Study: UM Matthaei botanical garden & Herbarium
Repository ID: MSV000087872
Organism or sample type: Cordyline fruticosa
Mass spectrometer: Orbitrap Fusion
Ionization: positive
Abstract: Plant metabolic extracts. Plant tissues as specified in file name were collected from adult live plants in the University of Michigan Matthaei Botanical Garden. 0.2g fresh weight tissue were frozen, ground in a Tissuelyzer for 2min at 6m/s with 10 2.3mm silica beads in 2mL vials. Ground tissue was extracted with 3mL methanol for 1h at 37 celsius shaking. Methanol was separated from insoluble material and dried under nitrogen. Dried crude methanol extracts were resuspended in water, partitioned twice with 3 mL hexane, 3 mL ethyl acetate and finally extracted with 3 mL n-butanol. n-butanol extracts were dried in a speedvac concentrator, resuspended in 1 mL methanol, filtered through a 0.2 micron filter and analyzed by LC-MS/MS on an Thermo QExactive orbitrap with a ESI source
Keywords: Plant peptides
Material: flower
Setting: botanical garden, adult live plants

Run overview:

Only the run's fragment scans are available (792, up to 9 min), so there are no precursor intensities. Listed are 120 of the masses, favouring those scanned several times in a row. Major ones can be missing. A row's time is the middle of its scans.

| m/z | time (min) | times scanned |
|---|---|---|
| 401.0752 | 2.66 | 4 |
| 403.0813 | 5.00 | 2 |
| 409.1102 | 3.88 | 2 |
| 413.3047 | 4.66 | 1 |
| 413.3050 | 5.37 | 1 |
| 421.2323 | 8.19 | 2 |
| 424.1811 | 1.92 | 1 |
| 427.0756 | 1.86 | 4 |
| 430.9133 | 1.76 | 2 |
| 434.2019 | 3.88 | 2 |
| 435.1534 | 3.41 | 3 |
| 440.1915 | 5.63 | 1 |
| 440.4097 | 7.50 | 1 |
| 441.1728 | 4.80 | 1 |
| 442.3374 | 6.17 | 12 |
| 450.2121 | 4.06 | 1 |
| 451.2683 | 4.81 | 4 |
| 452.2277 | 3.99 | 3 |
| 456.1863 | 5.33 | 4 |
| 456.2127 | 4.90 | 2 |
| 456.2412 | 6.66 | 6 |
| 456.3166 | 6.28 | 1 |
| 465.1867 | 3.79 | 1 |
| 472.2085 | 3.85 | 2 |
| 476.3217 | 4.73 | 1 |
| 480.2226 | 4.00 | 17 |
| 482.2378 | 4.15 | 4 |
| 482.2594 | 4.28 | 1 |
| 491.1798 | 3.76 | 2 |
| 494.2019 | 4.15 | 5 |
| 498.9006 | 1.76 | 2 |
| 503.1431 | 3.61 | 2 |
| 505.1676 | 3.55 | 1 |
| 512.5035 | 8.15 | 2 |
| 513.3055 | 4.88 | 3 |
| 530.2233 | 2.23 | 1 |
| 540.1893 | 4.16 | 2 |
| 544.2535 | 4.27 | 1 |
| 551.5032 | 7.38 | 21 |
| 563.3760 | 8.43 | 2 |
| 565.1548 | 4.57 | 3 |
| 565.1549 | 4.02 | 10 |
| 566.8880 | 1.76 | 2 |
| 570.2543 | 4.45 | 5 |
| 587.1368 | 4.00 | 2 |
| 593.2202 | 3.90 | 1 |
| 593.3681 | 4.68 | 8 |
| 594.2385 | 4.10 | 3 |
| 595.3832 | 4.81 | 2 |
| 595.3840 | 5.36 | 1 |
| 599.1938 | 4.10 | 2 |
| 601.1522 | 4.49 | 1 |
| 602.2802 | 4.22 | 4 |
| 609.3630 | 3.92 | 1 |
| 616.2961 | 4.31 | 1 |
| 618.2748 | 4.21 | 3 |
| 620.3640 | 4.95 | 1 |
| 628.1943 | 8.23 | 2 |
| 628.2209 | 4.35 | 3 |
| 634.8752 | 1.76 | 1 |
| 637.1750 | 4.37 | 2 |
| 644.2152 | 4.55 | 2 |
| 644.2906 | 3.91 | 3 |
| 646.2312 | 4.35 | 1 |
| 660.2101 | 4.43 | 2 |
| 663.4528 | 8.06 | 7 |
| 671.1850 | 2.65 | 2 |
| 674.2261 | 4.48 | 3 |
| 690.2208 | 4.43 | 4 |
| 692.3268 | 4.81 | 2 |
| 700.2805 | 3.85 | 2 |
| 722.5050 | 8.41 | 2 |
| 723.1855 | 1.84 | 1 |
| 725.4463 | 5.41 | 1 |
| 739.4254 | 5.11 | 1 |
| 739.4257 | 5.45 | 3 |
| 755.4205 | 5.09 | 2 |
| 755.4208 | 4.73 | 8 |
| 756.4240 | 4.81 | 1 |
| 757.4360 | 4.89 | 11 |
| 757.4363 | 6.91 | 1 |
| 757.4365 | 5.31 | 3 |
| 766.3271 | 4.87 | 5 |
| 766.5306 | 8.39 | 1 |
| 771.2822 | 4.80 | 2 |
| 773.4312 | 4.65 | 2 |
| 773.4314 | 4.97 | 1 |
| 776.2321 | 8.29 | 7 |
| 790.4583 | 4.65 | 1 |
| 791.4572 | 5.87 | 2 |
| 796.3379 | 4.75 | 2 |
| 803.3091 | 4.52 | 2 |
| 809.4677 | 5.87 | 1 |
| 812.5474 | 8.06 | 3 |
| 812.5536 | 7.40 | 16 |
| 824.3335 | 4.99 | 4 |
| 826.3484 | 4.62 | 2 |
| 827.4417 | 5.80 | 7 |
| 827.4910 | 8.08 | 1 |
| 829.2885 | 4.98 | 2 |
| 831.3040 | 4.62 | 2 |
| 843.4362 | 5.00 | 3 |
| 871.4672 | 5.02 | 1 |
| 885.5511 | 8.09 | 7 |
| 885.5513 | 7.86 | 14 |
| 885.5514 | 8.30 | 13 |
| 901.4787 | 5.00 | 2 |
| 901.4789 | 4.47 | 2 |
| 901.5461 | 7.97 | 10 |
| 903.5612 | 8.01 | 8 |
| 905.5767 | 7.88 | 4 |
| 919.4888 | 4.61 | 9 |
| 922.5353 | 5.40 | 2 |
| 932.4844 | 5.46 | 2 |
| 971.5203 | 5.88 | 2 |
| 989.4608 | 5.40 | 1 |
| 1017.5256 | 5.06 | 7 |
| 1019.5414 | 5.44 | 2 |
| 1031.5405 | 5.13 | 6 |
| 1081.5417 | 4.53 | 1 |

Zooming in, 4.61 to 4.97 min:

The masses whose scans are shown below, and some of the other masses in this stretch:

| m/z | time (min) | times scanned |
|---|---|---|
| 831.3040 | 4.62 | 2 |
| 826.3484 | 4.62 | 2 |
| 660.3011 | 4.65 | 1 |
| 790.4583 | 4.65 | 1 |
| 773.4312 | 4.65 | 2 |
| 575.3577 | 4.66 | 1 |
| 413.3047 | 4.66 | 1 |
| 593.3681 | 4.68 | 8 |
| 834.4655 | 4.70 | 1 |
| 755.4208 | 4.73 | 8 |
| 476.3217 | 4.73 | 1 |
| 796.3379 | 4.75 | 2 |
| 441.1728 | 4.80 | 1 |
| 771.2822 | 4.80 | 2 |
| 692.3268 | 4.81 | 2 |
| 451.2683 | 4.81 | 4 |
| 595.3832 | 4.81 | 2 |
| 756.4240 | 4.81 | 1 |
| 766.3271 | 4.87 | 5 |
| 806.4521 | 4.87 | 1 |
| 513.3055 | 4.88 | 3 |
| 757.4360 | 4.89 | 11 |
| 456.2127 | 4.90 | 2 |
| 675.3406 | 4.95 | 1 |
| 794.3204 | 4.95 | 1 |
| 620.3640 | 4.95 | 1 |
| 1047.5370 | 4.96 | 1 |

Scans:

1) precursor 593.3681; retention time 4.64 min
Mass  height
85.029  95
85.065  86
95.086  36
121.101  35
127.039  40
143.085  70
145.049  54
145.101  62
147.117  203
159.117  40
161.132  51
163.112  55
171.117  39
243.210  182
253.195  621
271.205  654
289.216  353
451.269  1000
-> C33H53O9+; most likely C33H52O9 as [M+H]+. No structure assigned. Likely class: Steroids and steroid derivatives.
Annotated peaks:
- 85.029 = C4H5O2+
- 85.065 = C5H9O+
- 127.039 = C6H7O3+
- 143.085 = C11H11+
- 145.049 = C6H9O4+
- 145.101 = C11H13+
- 147.117 = C11H15+
- 159.117 = C12H15+
- 161.132 = C12H17+
- 163.112 = C11H15O+
- 243.210 = C18H27+
- 253.195 = C19H25+
- 271.205 = C19H27O+
- 289.216 = C19H29O2+
- 451.269 = C25H39O7+ loss of C8H14O2

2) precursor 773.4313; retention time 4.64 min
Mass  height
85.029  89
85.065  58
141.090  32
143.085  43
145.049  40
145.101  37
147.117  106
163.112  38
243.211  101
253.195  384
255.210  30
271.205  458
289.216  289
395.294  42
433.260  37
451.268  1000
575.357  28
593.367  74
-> C39H65O15+; most likely C39H64O15 as [M+H]+. No structure assigned. Likely class: Steroids and steroid derivatives.
Annotated peaks:
- 85.029 = C4H5O2+
- 85.065 = C5H9O+
- 143.085 = C11H11+
- 147.117 = C11H15+
- 243.211 = C18H27+
- 253.195 = C19H25+
- 271.205 = C19H27O+
- 289.216 = C19H29O2+
- 395.294 = C27H39O2+
- 451.268 = C25H39O7+
- 593.367 = C33H53O9+ loss of C6H12O6

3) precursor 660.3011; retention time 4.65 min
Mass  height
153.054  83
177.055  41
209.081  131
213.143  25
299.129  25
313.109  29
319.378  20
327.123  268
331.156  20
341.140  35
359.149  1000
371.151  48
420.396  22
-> C34H46NO12+; most likely C34H42O12 as [M+NH4]+. No structure assigned.
Annotated peaks:
- 153.054 = C8H9O3+
- 177.055 = C10H9O3+
- 209.081 = C11H13O4+
- 327.123 = C19H19O5+
- 359.149 = C20H23O6+

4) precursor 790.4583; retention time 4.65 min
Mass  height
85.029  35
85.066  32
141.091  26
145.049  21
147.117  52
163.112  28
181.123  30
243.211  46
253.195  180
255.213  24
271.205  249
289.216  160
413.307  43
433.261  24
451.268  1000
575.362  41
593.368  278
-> Comes out with scan 2, and the two masses fit one molecule, C39H64O15, as [M+H]+ there and [M+NH4]+ here. The ion is then C39H68NO15+.
Annotated peaks:
- 147.117 = C11H15+
- 243.211 = C18H27+
- 253.195 = C19H25+
- 271.205 = C19H27O+
- 289.216 = C19H29O2+
- 451.268 = C25H39O7+
- 575.362 = C26H55O13+
- 593.368 = C33H53O9+ loss of C6H15NO6

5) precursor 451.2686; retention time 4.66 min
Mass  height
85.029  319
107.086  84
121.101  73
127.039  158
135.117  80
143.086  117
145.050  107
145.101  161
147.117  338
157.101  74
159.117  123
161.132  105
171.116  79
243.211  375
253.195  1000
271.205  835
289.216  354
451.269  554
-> Ion formula probably C25H39O7+. Possibly formed in the source.
Annotated peaks:
- 85.029 = C4H5O2+
- 107.086 = C8H11+
- 121.101 = C9H13+
- 127.039 = C6H7O3+
- 135.117 = C10H15+
- 143.086 = C11H11+
- 145.050 = C6H9O4+
- 145.101 = C11H13+
- 147.117 = C11H15+
- 157.101 = C12H13+
- 159.117 = C12H15+
- 161.132 = C12H17+
- 171.116 = C13H15+
- 243.211 = C18H27+
- 253.195 = C19H25+ loss of C6H14O7
- 271.205 = C19H27O+ loss of C6H12O6
- 289.216 = C19H29O2+ loss of C6H10O5
- 451.269 = precursor

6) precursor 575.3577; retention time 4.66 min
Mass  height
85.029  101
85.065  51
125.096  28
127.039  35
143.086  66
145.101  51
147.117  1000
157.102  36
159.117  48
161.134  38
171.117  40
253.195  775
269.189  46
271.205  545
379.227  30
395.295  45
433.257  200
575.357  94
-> Appears at about the same time as scan 1, and the two masses fit one molecule, C33H52O9, as [M+H]+ there and [M+H-H2O]+ here. Going by this scan only: Tentatively C=C1CCC2(OC1)OC1CC3C4CC=C5CC(OC6OC(CO)C(O)C(O)C6O)CCC5(C)C4CCC3(C)C1C2C or a related isomer (C33H50O8, [M+H]+).
Annotated peaks:
- 85.029 = C4H5O2+
- 85.065 = C5H9O+
- 143.086 = C11H11+
- 145.101 = C11H13+
- 147.117 = C11H15+
- 159.117 = C12H15+
- 253.195 = C19H25+
- 269.189 = C19H25O+
- 271.205 = C19H27O+
- 395.295 = C27H39O2+ loss of C6H12O6
- 433.257 = C25H37O6+ loss of C8H14O2
- 575.357 = precursor

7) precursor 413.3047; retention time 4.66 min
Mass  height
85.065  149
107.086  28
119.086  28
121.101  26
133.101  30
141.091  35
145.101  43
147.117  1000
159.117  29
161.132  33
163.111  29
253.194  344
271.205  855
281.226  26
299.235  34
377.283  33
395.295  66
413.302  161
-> The ion is C27H41O3+. Likely class: Steroids and steroid derivatives.
Annotated peaks:
- 85.065 = C5H9O+
- 145.101 = C11H13+
- 147.117 = C11H15+
- 253.194 = C19H25+ loss of C8H16O3
- 271.205 = C19H27O+ loss of C8H14O2
- 395.295 = C27H39O2+ loss of H2O
- 413.302 = precursor

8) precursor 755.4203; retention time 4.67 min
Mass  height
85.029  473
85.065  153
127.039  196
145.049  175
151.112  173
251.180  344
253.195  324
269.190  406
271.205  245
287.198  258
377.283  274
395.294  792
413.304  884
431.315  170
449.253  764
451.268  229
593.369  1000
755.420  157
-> Tentatively CC(CCC1(O)OC2CC3C4CC=C5CC(OC6OC(CO)C(O)C(O)C6O)CC(O)C5(C)C4CCC3(C)C2C1C)COC1OC(CO)C(O)C(O)C1O or a related isomer (C39H64O15, [M+H-H2O]+). Likely class: Steroids and steroid derivatives.
Annotated peaks:
- 85.029 = C4H5O2+
- 85.065 = C5H9O+
- 127.039 = C6H7O3+
- 145.049 = C6H9O4+
- 151.112 = C10H15O+
- 251.180 = C19H23+
- 253.195 = C19H25+
- 269.190 = C19H25O+
- 271.205 = C19H27O+
- 377.283 = C27H37O+
- 395.294 = C27H39O2+
- 413.304 = C27H41O3+
- 431.315 = C27H43O4+
- 449.253 = C25H37O7+
- 451.268 = C25H39O7+
- 593.369 = C33H53O9+ loss of C6H10O5
- 755.420 = precursor

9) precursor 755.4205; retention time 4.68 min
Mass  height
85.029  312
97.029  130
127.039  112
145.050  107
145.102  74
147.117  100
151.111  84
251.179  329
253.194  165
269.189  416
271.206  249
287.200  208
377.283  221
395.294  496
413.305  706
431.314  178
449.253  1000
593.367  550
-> Tentatively CC(CCC1(O)OC2CC3C4CC=C5CC(OC6OC(CO)C(O)C(O)C6O)CC(O)C5(C)C4CCC3(C)C2C1C)COC1OC(CO)C(O)C(O)C1O or a related isomer (C39H64O15, [M+H-H2O]+). Likely class: Steroids and steroid derivatives.
Annotated peaks:
- 85.029 = C4H5O2+
- 97.029 = C5H5O2+
- 127.039 = C6H7O3+
- 145.050 = C6H9O4+
- 145.102 = C11H13+
- 147.117 = C11H15+
- 151.111 = C10H15O+
- 251.179 = C19H23+
- 253.194 = C19H25+
- 269.189 = C19H25O+
- 271.206 = C19H27O+
- 287.200 = C19H27O2+
- 377.283 = C27H37O+
- 395.294 = C27H39O2+
- 413.305 = C27H41O3+
- 431.314 = C27H43O4+
- 449.253 = C25H37O7+
- 593.367 = C33H53O9+ loss of C6H10O5

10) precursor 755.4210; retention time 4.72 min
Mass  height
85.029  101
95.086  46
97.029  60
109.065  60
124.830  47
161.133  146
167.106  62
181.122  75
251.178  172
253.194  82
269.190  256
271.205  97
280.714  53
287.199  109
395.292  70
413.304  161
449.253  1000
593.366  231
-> Tentatively CC(CCC1(O)OC2CC3C4CC=C5CC(OC6OC(CO)C(O)C(O)C6O)CC(O)C5(C)C4CCC3(C)C2C1C)COC1OC(CO)C(O)C(O)C1O or a related isomer (C39H64O15, [M+H-H2O]+). Likely class: Steroids and steroid derivatives.
Annotated peaks:
- 85.029 = C4H5O2+
- 95.086 = C7H11+
- 97.029 = C5H5O2+
- 109.065 = C7H9O+
- 161.133 = C12H17+
- 167.106 = C10H15O2+
- 181.122 = C11H17O2+
- 251.178 = C19H23+
- 253.194 = C19H25+
- 269.190 = C19H25O+
- 271.205 = C19H27O+
- 413.304 = C27H41O3+
- 449.253 = C25H37O7+
- 593.366 = C33H53O9+ loss of C6H10O5

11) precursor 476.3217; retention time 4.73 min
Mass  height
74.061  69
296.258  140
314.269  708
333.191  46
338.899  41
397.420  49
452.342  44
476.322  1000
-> Ion formula probably C24H46NO8+. Likely class: Fatty Acyls.
Annotated peaks:
- 74.061 = C3H8NO+
- 296.258 = C18H34NO2+ loss of C6H12O6
- 314.269 = C18H36NO3+ loss of C6H10O5
- 333.191 = C16H29O7+ loss of C8H17NO
- 476.322 = precursor
Candidates for C24H45NO8 [M+H]+, with the chance of each:
- CCCCCC(=O)CCCCCCC1CCC(O)C(COC2OC(CO)C(O)C(O)C2O)N1 (in silico) 0.05
- CCC(=O)CCCCCCCCCC1CCC(O)C(COC2OC(CO)C(O)C(O)C2O)N1 (in silico) 0.03
- not listed 0.92

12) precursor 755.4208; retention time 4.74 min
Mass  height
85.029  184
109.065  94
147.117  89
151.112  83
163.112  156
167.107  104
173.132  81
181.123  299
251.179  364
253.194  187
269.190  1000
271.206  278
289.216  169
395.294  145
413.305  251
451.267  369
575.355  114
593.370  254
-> C39H63O14+; most likely C39H62O14 as [M+H]+. No structure assigned. Likely class: Steroids and steroid derivatives.
Annotated peaks:
- 85.029 = C4H5O2+
- 109.065 = C7H9O+
- 147.117 = C11H15+
- 151.112 = C10H15O+
- 163.112 = C11H15O+
- 167.107 = C10H15O2+
- 173.132 = C13H17+
- 181.123 = C11H17O2+
- 251.179 = C19H23+
- 253.194 = C19H25+
- 269.190 = C19H25O+
- 271.206 = C19H27O+
- 289.216 = C19H29O2+
- 395.294 = C27H39O2+
- 413.305 = C27H41O3+
- 451.267 = C25H39O7+
- 575.355 = C33H51O8+ loss of C6H12O6
- 593.370 = C33H53O9+ loss of C6H10O5
Candidates, with the chance of each:
- CC1=C(CCC(C)COC2OC(CO)C(O)C(O)C2O)OC2CC3C4CC=C5CC(OC6OC(CO)C(O)C(O)C6O)CC(O)C5(C)C4CCC3(C)C12 as [M+H]+ 0.22
- CC1=C(CCC(C)COC2OC(CO)C(O)C(O)C2O)OC2CC3C4CC=C5CC(O)CC(OC6OC(CO)C(O)C(O)C6O)C5(C)C4CCC3(C)C12 as [M+H]+ (in silico) 0.08
- CC(CCC1(O)OC2CC3C4CC=C5CC(OC6OC(CO)C(O)C(O)C6O)CC(O)C5(C)C4CCC3(C)C2C1C)COC1OC(CO)C(O)C(O)C1O as [M+H-H2O]+ 0.05
- not listed 0.65

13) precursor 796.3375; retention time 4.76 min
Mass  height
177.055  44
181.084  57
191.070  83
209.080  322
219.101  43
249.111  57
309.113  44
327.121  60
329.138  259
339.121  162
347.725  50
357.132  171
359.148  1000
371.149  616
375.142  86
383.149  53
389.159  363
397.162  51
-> C38H54NO17+; most likely C38H50O17 as [M+NH4]+. No structure assigned.
Annotated peaks:
- 177.055 = C10H9O3+
- 191.070 = C11H11O3+
- 209.080 = C11H13O4+
- 219.101 = C13H15O3+
- 249.111 = C14H17O4+
- 309.113 = C19H17O4+
- 327.121 = C19H19O5+
- 329.138 = C19H21O5+
- 339.121 = C20H19O5+
- 357.132 = C20H21O6+
- 359.148 = C20H23O6+
- 371.149 = C21H23O6+
- 375.142 = C20H23O7+
- 383.149 = C22H23O6+
- 389.159 = C21H25O7+
- 397.162 = C23H25O6+

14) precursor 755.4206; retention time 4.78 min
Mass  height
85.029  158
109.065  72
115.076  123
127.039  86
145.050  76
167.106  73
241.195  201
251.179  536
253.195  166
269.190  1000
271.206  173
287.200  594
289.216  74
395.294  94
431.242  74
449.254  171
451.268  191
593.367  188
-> The ion is C39H63O14+. Likely class: Steroids and steroid derivatives.
Annotated peaks:
- 85.029 = C4H5O2+
- 109.065 = C7H9O+
- 115.076 = C6H11O2+
- 127.039 = C6H7O3+
- 145.050 = C6H9O4+
- 167.106 = C10H15O2+
- 241.195 = C18H25+
- 251.179 = C19H23+
- 253.195 = C19H25+
- 269.190 = C19H25O+
- 271.206 = C19H27O+
- 287.200 = C19H27O2+
- 289.216 = C19H29O2+
- 395.294 = C27H39O2+
- 431.242 = C25H35O6+
- 449.254 = C25H37O7+
- 451.268 = C25H39O7+
- 593.367 = C33H53O9+ loss of C6H10O5

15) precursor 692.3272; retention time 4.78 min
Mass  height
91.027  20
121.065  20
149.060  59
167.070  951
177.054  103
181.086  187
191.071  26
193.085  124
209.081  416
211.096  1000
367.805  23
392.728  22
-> C35H50NO13+; most likely C35H46O13 as [M+NH4]+. No structure assigned.
Annotated peaks:
- 149.060 = C9H9O2+
- 167.070 = C9H11O3+
- 177.054 = C10H9O3+
- 181.086 = C10H13O3+
- 193.085 = C11H13O3+
- 209.081 = C11H13O4+
- 211.096 = C11H15O4+

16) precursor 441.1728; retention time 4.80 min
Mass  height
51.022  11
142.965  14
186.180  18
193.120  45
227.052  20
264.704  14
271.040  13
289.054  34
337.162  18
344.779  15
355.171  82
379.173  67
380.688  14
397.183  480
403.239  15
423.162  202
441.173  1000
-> C19H30NaO10+; most likely C19H30O10 as [M+Na]+. No structure assigned.
Annotated peaks:
- 193.120 = C10H18NaO2+
- 227.052 = C8H12NaO6+
- 355.171 = C16H28NaO7+ loss of C3H2O3
- 379.173 = C18H28NaO7+ loss of CH2O3
- 397.183 = C18H30NaO8+ loss of CO2
- 423.162 = C19H28NaO9+ loss of H2O
- 441.173 = precursor
Candidates for C19H30O10 [M+Na]+, with the chance of each:
- CC(C)C1=CC(OC2OC(COC(=O)CC(=O)O)C(O)C(O)C2O)C(C)(O)CC1 0.12
- C=CC(C)(O)CCC=C(C)COC1OC(COC(=O)CC(=O)O)C(O)C(O)C1O (in silico) 0.08
- not listed 0.80

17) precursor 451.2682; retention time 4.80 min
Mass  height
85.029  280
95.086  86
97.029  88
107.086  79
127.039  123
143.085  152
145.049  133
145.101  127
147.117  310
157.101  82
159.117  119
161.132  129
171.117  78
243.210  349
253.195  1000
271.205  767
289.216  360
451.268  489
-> Ion formula probably C25H39O7+. Possibly formed in the source.
Annotated peaks:
- 85.029 = C4H5O2+
- 95.086 = C7H11+
- 97.029 = C5H5O2+
- 107.086 = C8H11+
- 127.039 = C6H7O3+
- 143.085 = C11H11+
- 145.049 = C6H9O4+
- 145.101 = C11H13+
- 147.117 = C11H15+
- 157.101 = C12H13+
- 159.117 = C12H15+
- 161.132 = C12H17+
- 171.117 = C13H15+
- 243.210 = C18H27+
- 253.195 = C19H25+ loss of C6H14O7
- 271.205 = C19H27O+ loss of C6H12O6
- 289.216 = C19H29O2+ loss of C6H10O5
- 451.268 = precursor

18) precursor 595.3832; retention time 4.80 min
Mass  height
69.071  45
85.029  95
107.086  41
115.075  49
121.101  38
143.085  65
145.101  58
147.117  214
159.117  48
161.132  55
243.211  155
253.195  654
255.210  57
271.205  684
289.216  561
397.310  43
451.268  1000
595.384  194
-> The ion is C33H55O9+. Likely class: Steroids and steroid derivatives.
Annotated peaks:
- 69.071 = C5H9+
- 85.029 = C4H5O2+
- 107.086 = C8H11+
- 115.075 = C6H11O2+
- 143.085 = C11H11+
- 145.101 = C11H13+
- 147.117 = C11H15+
- 159.117 = C12H15+
- 161.132 = C12H17+
- 243.211 = C18H27+
- 253.195 = C19H25+
- 255.210 = C19H27+
- 271.205 = C19H27O+
- 289.216 = C19H29O2+
- 397.310 = C27H41O2+ loss of C6H14O7
- 451.268 = C25H39O7+ loss of C8H16O2
- 595.384 = precursor

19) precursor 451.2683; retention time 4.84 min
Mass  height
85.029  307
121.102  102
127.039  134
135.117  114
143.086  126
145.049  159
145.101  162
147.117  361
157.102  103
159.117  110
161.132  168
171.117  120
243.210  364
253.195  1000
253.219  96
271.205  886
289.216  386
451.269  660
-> Ion formula probably C25H39O7+. Possibly formed in the source.
Annotated peaks:
- 85.029 = C4H5O2+
- 121.102 = C9H13+
- 127.039 = C6H7O3+
- 135.117 = C10H15+
- 143.086 = C11H11+
- 145.049 = C6H9O4+
- 145.101 = C11H13+
- 147.117 = C11H15+
- 157.102 = C12H13+
- 159.117 = C12H15+
- 161.132 = C12H17+
- 171.117 = C13H15+
- 243.210 = C18H27+
- 253.195 = C19H25+ loss of C6H14O7
- 271.205 = C19H27O+ loss of C6H12O6
- 289.216 = C19H29O2+ loss of C6H10O5
- 451.269 = precursor

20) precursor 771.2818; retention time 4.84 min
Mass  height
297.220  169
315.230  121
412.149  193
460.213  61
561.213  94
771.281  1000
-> C37H48NaO16+; most likely C37H48O16 as [M+Na]+. No structure assigned. A better scan would help confirm this.
Annotated peaks:
- 297.220 = C21H29O+
- 412.149 = C21H25NaO7+•
- 561.213 = C23H38NaO14+
- 771.281 = precursor
Candidates for C37H48O16 [M+Na]+, with the chance of each:
- COc1cc(C(O)C(CO)Oc2c(OC)cc(C3Oc4c(OC)cc(CCCO)cc4C3CO)cc2OC)ccc1OC1OC(CO)C(O)C(O)C1O (in silico) 0.10
- COc1cc(CC2COC(c3cc(OC)c(OC(CO)C(O)c4ccc(OC5OC(CO)C(O)C(O)C5O)c(OC)c4)c(OC)c3)C2CO)ccc1O (in silico) 0.06
- not listed 0.84

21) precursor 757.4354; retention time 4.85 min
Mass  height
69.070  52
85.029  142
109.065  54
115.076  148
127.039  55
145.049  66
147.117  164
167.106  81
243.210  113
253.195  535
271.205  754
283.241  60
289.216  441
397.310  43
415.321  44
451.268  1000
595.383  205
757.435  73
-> C39H65O14+; most likely C39H64O14 as [M+H]+. No structure assigned. Likely class: Steroids and steroid derivatives.
Annotated peaks:
- 69.070 = C5H9+
- 85.029 = C4H5O2+
- 109.065 = C7H9O+
- 115.076 = C6H11O2+
- 127.039 = C6H7O3+
- 145.049 = C6H9O4+
- 147.117 = C11H15+
- 167.106 = C10H15O2+
- 243.210 = C18H27+
- 253.195 = C19H25+
- 271.205 = C19H27O+
- 283.241 = C21H31+
- 289.216 = C19H29O2+
- 397.310 = C27H41O2+
- 415.321 = C27H43O3+
- 451.268 = C25H39O7+
- 595.383 = C33H55O9+ loss of C6H10O5
- 757.435 = precursor

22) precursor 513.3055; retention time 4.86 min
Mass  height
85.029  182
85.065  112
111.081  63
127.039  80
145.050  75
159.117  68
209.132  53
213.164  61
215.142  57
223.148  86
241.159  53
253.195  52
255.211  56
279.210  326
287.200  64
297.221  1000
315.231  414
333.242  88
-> C27H45O9+; most likely C27H44O9 as [M+H]+. No structure assigned. Likely class: Steroids and steroid derivatives.
Annotated peaks:
- 85.029 = C4H5O2+
- 85.065 = C5H9O+
- 111.081 = C7H11O+
- 127.039 = C6H7O3+
- 145.050 = C6H9O4+
- 159.117 = C12H15+
- 209.132 = C16H17+
- 213.164 = C16H21+
- 215.142 = C15H19O+
- 223.148 = C17H19+
- 241.159 = C17H21O+
- 253.195 = C19H25+
- 255.211 = C19H27+
- 279.210 = C21H27+
- 287.200 = C19H27O2+
- 315.231 = C21H31O2+ loss of C6H14O7
- 333.242 = C21H33O3+ loss of C6H12O6

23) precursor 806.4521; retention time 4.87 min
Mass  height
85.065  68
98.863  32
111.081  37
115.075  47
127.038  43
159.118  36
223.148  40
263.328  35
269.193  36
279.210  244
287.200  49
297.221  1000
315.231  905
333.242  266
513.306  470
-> C39H68NO16+; most likely C39H64O16 as [M+NH4]+. No structure assigned. Likely class: Steroids and steroid derivatives.
Annotated peaks:
- 85.065 = C5H9O+
- 115.075 = C6H11O2+
- 127.038 = C6H7O3+
- 279.210 = C21H27+
- 287.200 = C19H27O2+
- 297.221 = C21H29O+
- 315.231 = C21H31O2+
- 333.242 = C21H33O3+
- 513.306 = C27H45O9+

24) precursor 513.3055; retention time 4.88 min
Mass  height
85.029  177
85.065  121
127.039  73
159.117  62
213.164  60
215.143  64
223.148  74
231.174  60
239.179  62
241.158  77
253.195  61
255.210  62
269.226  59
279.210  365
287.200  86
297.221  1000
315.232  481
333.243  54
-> C27H45O9+; most likely C27H44O9 as [M+H]+. No structure assigned. Likely class: Steroids and steroid derivatives.
Annotated peaks:
- 85.029 = C4H5O2+
- 85.065 = C5H9O+
- 127.039 = C6H7O3+
- 159.117 = C12H15+
- 213.164 = C16H21+
- 215.143 = C15H19O+
- 223.148 = C17H19+
- 231.174 = C16H23O+
- 239.179 = C18H23+
- 241.158 = C17H21O+
- 253.195 = C19H25+
- 255.210 = C19H27+
- 269.226 = C20H29+
- 279.210 = C21H27+
- 287.200 = C19H27O2+
- 315.232 = C21H31O2+ loss of C6H14O7
- 333.243 = C21H33O3+ loss of C6H12O6

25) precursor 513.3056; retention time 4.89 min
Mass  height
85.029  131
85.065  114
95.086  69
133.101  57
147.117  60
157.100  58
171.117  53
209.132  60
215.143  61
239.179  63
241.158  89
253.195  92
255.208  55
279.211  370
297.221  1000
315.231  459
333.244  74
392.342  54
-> C27H45O9+; most likely C27H44O9 as [M+H]+. No structure assigned. Likely class: Steroids and steroid derivatives.
Annotated peaks:
- 85.029 = C4H5O2+
- 85.065 = C5H9O+
- 95.086 = C7H11+
- 133.101 = C10H13+
- 147.117 = C11H15+
- 157.100 = C12H13+
- 171.117 = C13H15+
- 209.132 = C16H17+
- 215.143 = C15H19O+
- 239.179 = C18H23+
- 241.158 = C17H21O+
- 253.195 = C19H25+
- 279.211 = C21H27+
- 315.231 = C21H31O2+ loss of C6H14O7

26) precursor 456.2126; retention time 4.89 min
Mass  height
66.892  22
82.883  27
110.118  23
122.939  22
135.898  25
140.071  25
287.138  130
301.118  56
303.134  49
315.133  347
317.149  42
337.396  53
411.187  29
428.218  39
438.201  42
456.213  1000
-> C24H30N3O6+; most likely C24H29N3O6 as [M+H]+. No structure assigned.
Annotated peaks:
- 140.071 = C7H10NO2+
- 287.138 = C16H19N2O3+ loss of C8H11NO3
- 301.118 = C16H17N2O4+ loss of C8H13NO2
- 303.134 = C16H19N2O4+ loss of C8H11NO2
- 315.133 = C17H19N2O4+ loss of C7H11NO2
- 317.149 = C17H21N2O4+ loss of C7H9NO2
- 428.218 = C23H30N3O5+ loss of CO
- 438.201 = C24H28N3O5+ loss of H2O
- 456.213 = precursor

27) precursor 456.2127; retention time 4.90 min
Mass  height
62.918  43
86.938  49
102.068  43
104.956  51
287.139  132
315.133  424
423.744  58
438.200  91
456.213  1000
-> The ion is C24H30N3O6+.
Annotated peaks:
- 287.139 = C16H19N2O3+ loss of C8H11NO3
- 315.133 = C17H19N2O4+ loss of C7H11NO2
- 438.200 = C24H28N3O5+ loss of H2O
- 456.213 = precursor

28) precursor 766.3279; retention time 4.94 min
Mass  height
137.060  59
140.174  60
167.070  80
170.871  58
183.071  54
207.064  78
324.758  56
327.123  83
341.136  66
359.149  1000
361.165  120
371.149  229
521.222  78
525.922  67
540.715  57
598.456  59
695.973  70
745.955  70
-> Appears at about the same time as scan 20, and together they fit one molecule, C37H48O16, as [M+Na]+ there and [M+NH4]+ here. That would make the ion C37H52NO16+.
Annotated peaks:
- 137.060 = C8H9O2+
- 167.070 = C9H11O3+
- 207.064 = C11H11O4+
- 327.123 = C19H19O5+
- 359.149 = C20H23O6+
- 361.165 = C20H25O6+
- 371.149 = C21H23O6+
- 521.222 = C23H37O13+

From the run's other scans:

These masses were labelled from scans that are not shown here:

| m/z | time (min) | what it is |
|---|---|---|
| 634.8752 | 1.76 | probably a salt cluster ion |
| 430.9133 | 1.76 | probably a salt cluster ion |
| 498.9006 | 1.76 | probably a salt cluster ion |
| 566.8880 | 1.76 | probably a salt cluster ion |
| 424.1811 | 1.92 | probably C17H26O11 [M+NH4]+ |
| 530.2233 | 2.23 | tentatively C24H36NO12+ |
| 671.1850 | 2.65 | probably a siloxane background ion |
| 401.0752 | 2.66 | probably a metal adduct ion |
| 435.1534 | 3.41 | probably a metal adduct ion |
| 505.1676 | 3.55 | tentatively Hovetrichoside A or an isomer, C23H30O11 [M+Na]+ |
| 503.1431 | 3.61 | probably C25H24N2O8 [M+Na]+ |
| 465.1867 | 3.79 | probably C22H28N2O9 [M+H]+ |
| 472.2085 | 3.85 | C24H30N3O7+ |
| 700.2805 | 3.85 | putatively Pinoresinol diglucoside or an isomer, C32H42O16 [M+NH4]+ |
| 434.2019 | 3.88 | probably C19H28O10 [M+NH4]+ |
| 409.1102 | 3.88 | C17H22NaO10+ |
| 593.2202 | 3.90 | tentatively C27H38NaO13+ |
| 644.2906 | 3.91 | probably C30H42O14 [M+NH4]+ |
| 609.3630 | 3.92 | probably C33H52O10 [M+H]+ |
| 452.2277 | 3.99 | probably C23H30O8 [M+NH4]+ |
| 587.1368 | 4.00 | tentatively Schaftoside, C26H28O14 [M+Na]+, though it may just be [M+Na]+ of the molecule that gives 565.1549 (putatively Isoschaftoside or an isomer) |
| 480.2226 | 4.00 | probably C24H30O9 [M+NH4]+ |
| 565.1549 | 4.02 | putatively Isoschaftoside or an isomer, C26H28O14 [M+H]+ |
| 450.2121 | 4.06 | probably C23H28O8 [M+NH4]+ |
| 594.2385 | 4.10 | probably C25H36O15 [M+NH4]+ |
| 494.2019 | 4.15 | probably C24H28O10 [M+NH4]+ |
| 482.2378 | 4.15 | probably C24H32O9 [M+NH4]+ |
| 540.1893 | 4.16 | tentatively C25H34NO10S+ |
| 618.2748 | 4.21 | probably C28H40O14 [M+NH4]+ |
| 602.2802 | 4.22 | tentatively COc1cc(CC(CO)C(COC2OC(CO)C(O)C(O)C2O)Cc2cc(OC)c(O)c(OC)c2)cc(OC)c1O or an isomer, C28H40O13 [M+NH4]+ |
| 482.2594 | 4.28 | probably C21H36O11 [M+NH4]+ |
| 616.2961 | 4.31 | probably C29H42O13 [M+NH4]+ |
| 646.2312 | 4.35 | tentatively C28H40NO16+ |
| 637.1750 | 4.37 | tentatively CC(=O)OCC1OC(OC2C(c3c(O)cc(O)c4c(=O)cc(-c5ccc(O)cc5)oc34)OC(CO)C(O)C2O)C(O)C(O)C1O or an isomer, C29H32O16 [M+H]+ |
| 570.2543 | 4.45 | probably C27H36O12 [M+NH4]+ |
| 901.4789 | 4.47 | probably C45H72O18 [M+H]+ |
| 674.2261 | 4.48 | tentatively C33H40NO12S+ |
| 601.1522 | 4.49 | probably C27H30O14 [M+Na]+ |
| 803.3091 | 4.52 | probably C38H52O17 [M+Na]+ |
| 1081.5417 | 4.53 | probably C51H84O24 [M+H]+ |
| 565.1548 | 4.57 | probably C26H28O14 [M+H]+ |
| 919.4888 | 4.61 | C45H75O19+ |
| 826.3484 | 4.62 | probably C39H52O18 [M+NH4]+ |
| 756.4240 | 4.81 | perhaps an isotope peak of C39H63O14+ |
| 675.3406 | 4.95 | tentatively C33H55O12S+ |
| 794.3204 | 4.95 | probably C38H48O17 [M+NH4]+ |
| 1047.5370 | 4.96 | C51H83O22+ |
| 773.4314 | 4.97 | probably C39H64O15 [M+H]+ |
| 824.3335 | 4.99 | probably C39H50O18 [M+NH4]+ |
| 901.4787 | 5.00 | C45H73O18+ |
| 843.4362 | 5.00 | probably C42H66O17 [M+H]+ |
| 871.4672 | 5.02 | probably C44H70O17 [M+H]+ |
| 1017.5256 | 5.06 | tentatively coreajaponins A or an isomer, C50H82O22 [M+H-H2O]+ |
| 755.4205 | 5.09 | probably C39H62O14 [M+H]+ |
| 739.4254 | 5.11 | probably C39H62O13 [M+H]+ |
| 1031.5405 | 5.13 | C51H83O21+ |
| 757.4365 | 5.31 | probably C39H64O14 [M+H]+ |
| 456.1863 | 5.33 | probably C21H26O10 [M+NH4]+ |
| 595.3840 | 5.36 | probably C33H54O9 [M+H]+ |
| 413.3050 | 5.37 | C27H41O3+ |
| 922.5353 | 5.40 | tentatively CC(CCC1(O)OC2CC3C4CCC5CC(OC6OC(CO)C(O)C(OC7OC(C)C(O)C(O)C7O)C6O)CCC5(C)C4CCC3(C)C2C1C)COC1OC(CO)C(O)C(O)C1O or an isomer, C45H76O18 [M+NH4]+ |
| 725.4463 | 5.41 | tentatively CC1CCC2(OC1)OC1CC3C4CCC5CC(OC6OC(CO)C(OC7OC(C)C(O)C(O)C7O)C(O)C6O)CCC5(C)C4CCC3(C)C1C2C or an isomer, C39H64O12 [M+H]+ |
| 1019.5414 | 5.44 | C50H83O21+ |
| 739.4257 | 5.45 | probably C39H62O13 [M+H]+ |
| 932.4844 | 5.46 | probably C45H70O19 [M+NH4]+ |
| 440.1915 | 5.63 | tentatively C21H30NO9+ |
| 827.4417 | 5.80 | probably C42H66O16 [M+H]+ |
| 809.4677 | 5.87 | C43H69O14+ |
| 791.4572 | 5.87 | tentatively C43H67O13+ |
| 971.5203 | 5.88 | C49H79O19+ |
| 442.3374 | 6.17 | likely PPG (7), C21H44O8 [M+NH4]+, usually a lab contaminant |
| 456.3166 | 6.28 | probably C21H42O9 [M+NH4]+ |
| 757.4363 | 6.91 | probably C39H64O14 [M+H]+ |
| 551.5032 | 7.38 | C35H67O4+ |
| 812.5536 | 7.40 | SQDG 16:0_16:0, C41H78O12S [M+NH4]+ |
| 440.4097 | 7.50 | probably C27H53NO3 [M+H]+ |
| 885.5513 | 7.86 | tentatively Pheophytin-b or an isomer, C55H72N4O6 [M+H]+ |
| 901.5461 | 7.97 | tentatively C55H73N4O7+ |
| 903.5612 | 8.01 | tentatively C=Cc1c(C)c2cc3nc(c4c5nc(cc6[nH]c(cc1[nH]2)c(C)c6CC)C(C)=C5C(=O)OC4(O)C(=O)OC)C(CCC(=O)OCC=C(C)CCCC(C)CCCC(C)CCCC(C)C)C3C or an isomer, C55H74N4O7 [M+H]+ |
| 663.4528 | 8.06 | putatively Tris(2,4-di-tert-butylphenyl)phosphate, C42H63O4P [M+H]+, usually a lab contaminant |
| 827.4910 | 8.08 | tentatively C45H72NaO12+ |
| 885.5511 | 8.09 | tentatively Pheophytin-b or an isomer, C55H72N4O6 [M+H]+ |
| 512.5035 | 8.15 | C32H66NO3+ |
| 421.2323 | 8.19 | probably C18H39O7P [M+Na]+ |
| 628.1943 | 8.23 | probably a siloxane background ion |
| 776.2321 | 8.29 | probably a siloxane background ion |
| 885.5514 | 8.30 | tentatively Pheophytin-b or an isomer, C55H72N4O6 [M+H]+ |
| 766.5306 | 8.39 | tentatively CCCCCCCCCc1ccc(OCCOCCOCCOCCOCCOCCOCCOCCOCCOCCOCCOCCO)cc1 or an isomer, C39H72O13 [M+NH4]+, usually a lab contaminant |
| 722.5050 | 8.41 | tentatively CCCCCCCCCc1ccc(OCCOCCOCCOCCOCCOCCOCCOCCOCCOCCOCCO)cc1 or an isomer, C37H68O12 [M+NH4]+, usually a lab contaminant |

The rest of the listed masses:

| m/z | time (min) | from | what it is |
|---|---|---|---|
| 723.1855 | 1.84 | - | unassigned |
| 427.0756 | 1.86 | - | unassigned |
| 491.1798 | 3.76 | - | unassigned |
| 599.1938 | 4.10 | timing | probably [M+Na]+ of the molecule that gives 594.2385 (C25H36O15) |
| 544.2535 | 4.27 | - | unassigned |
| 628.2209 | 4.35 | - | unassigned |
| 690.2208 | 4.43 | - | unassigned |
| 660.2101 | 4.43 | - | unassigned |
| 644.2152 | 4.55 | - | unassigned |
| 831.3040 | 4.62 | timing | probably [M+Na]+ of the molecule that gives 826.3484 (C39H52O18) |
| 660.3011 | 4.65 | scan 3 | probably C34H42O12 [M+NH4]+ |
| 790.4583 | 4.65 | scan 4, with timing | probably [M+NH4]+ of the molecule that gives 773.4312 (C39H64O15) |
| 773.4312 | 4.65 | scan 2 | probably C39H64O15 [M+H]+ |
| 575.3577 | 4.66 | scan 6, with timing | tentatively C=C1CCC2(OC1)OC1CC3C4CC=C5CC(OC6OC(CO)C(O)C(O)C6O)CCC5(C)C4CCC3(C)C1C2C or an isomer, C33H50O8 [M+H]+, though it may just be [M+H-H2O]+ of the molecule that gives 593.3681 (C33H52O9) |
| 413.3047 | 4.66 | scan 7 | C27H41O3+ |
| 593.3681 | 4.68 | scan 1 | probably C33H52O9 [M+H]+ |
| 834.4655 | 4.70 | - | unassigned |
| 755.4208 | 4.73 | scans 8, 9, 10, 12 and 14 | tentatively CC(CCC1(O)OC2CC3C4CC=C5CC(OC6OC(CO)C(O)C(O)C6O)CC(O)C5(C)C4CCC3(C)C2C1C)COC1OC(CO)C(O)C(O)C1O or an isomer, C39H64O15 [M+H-H2O]+ |
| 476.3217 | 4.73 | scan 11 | tentatively C24H46NO8+ |
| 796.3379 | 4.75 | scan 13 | probably C38H50O17 [M+NH4]+ |
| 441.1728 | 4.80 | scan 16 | probably C19H30O10 [M+Na]+ |
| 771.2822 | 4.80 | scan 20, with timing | probably [M+Na]+ of the molecule that gives 766.3271 (C37H48O16) |
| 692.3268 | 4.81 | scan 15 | probably C35H46O13 [M+NH4]+ |
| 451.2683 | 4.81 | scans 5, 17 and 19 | tentatively C25H39O7+ |
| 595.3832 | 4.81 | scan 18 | C33H55O9+ |
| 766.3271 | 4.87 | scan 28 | probably C37H48O16 [M+NH4]+ |
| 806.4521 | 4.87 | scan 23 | probably C39H64O16 [M+NH4]+ |
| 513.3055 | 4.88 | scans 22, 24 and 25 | probably C27H44O9 [M+H]+ |
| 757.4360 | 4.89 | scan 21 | probably C39H64O14 [M+H]+ |
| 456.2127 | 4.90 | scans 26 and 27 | probably C24H29N3O6 [M+H]+ |
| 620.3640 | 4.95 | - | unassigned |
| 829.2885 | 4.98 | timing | probably [M+Na]+ of the molecule that gives 824.3335 (C39H50O18) |
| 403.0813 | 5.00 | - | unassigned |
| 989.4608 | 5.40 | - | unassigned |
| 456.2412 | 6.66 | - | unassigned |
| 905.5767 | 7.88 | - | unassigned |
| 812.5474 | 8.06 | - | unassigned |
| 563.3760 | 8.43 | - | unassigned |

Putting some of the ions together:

- At 4.10 min, 2 masses probably come from one molecule, C25H36O15: 594.2385 [M+NH4]+ and 599.1938 [M+Na]+.
- At 4.62 min, 2 masses probably come from one molecule, C39H52O18: 826.3484 [M+NH4]+ and 831.3040 [M+Na]+.
- At 4.65 min, 2 masses probably come from one molecule, C39H64O15: 773.4312 [M+H]+ and 790.4583 [M+NH4]+.
- At 4.87 min, 2 masses probably come from one molecule, C37H48O16: 766.3271 [M+NH4]+ and 771.2822 [M+Na]+.
- At 4.99 min, 2 masses probably come from one molecule, C39H50O18: 824.3335 [M+NH4]+ and 829.2885 [M+Na]+.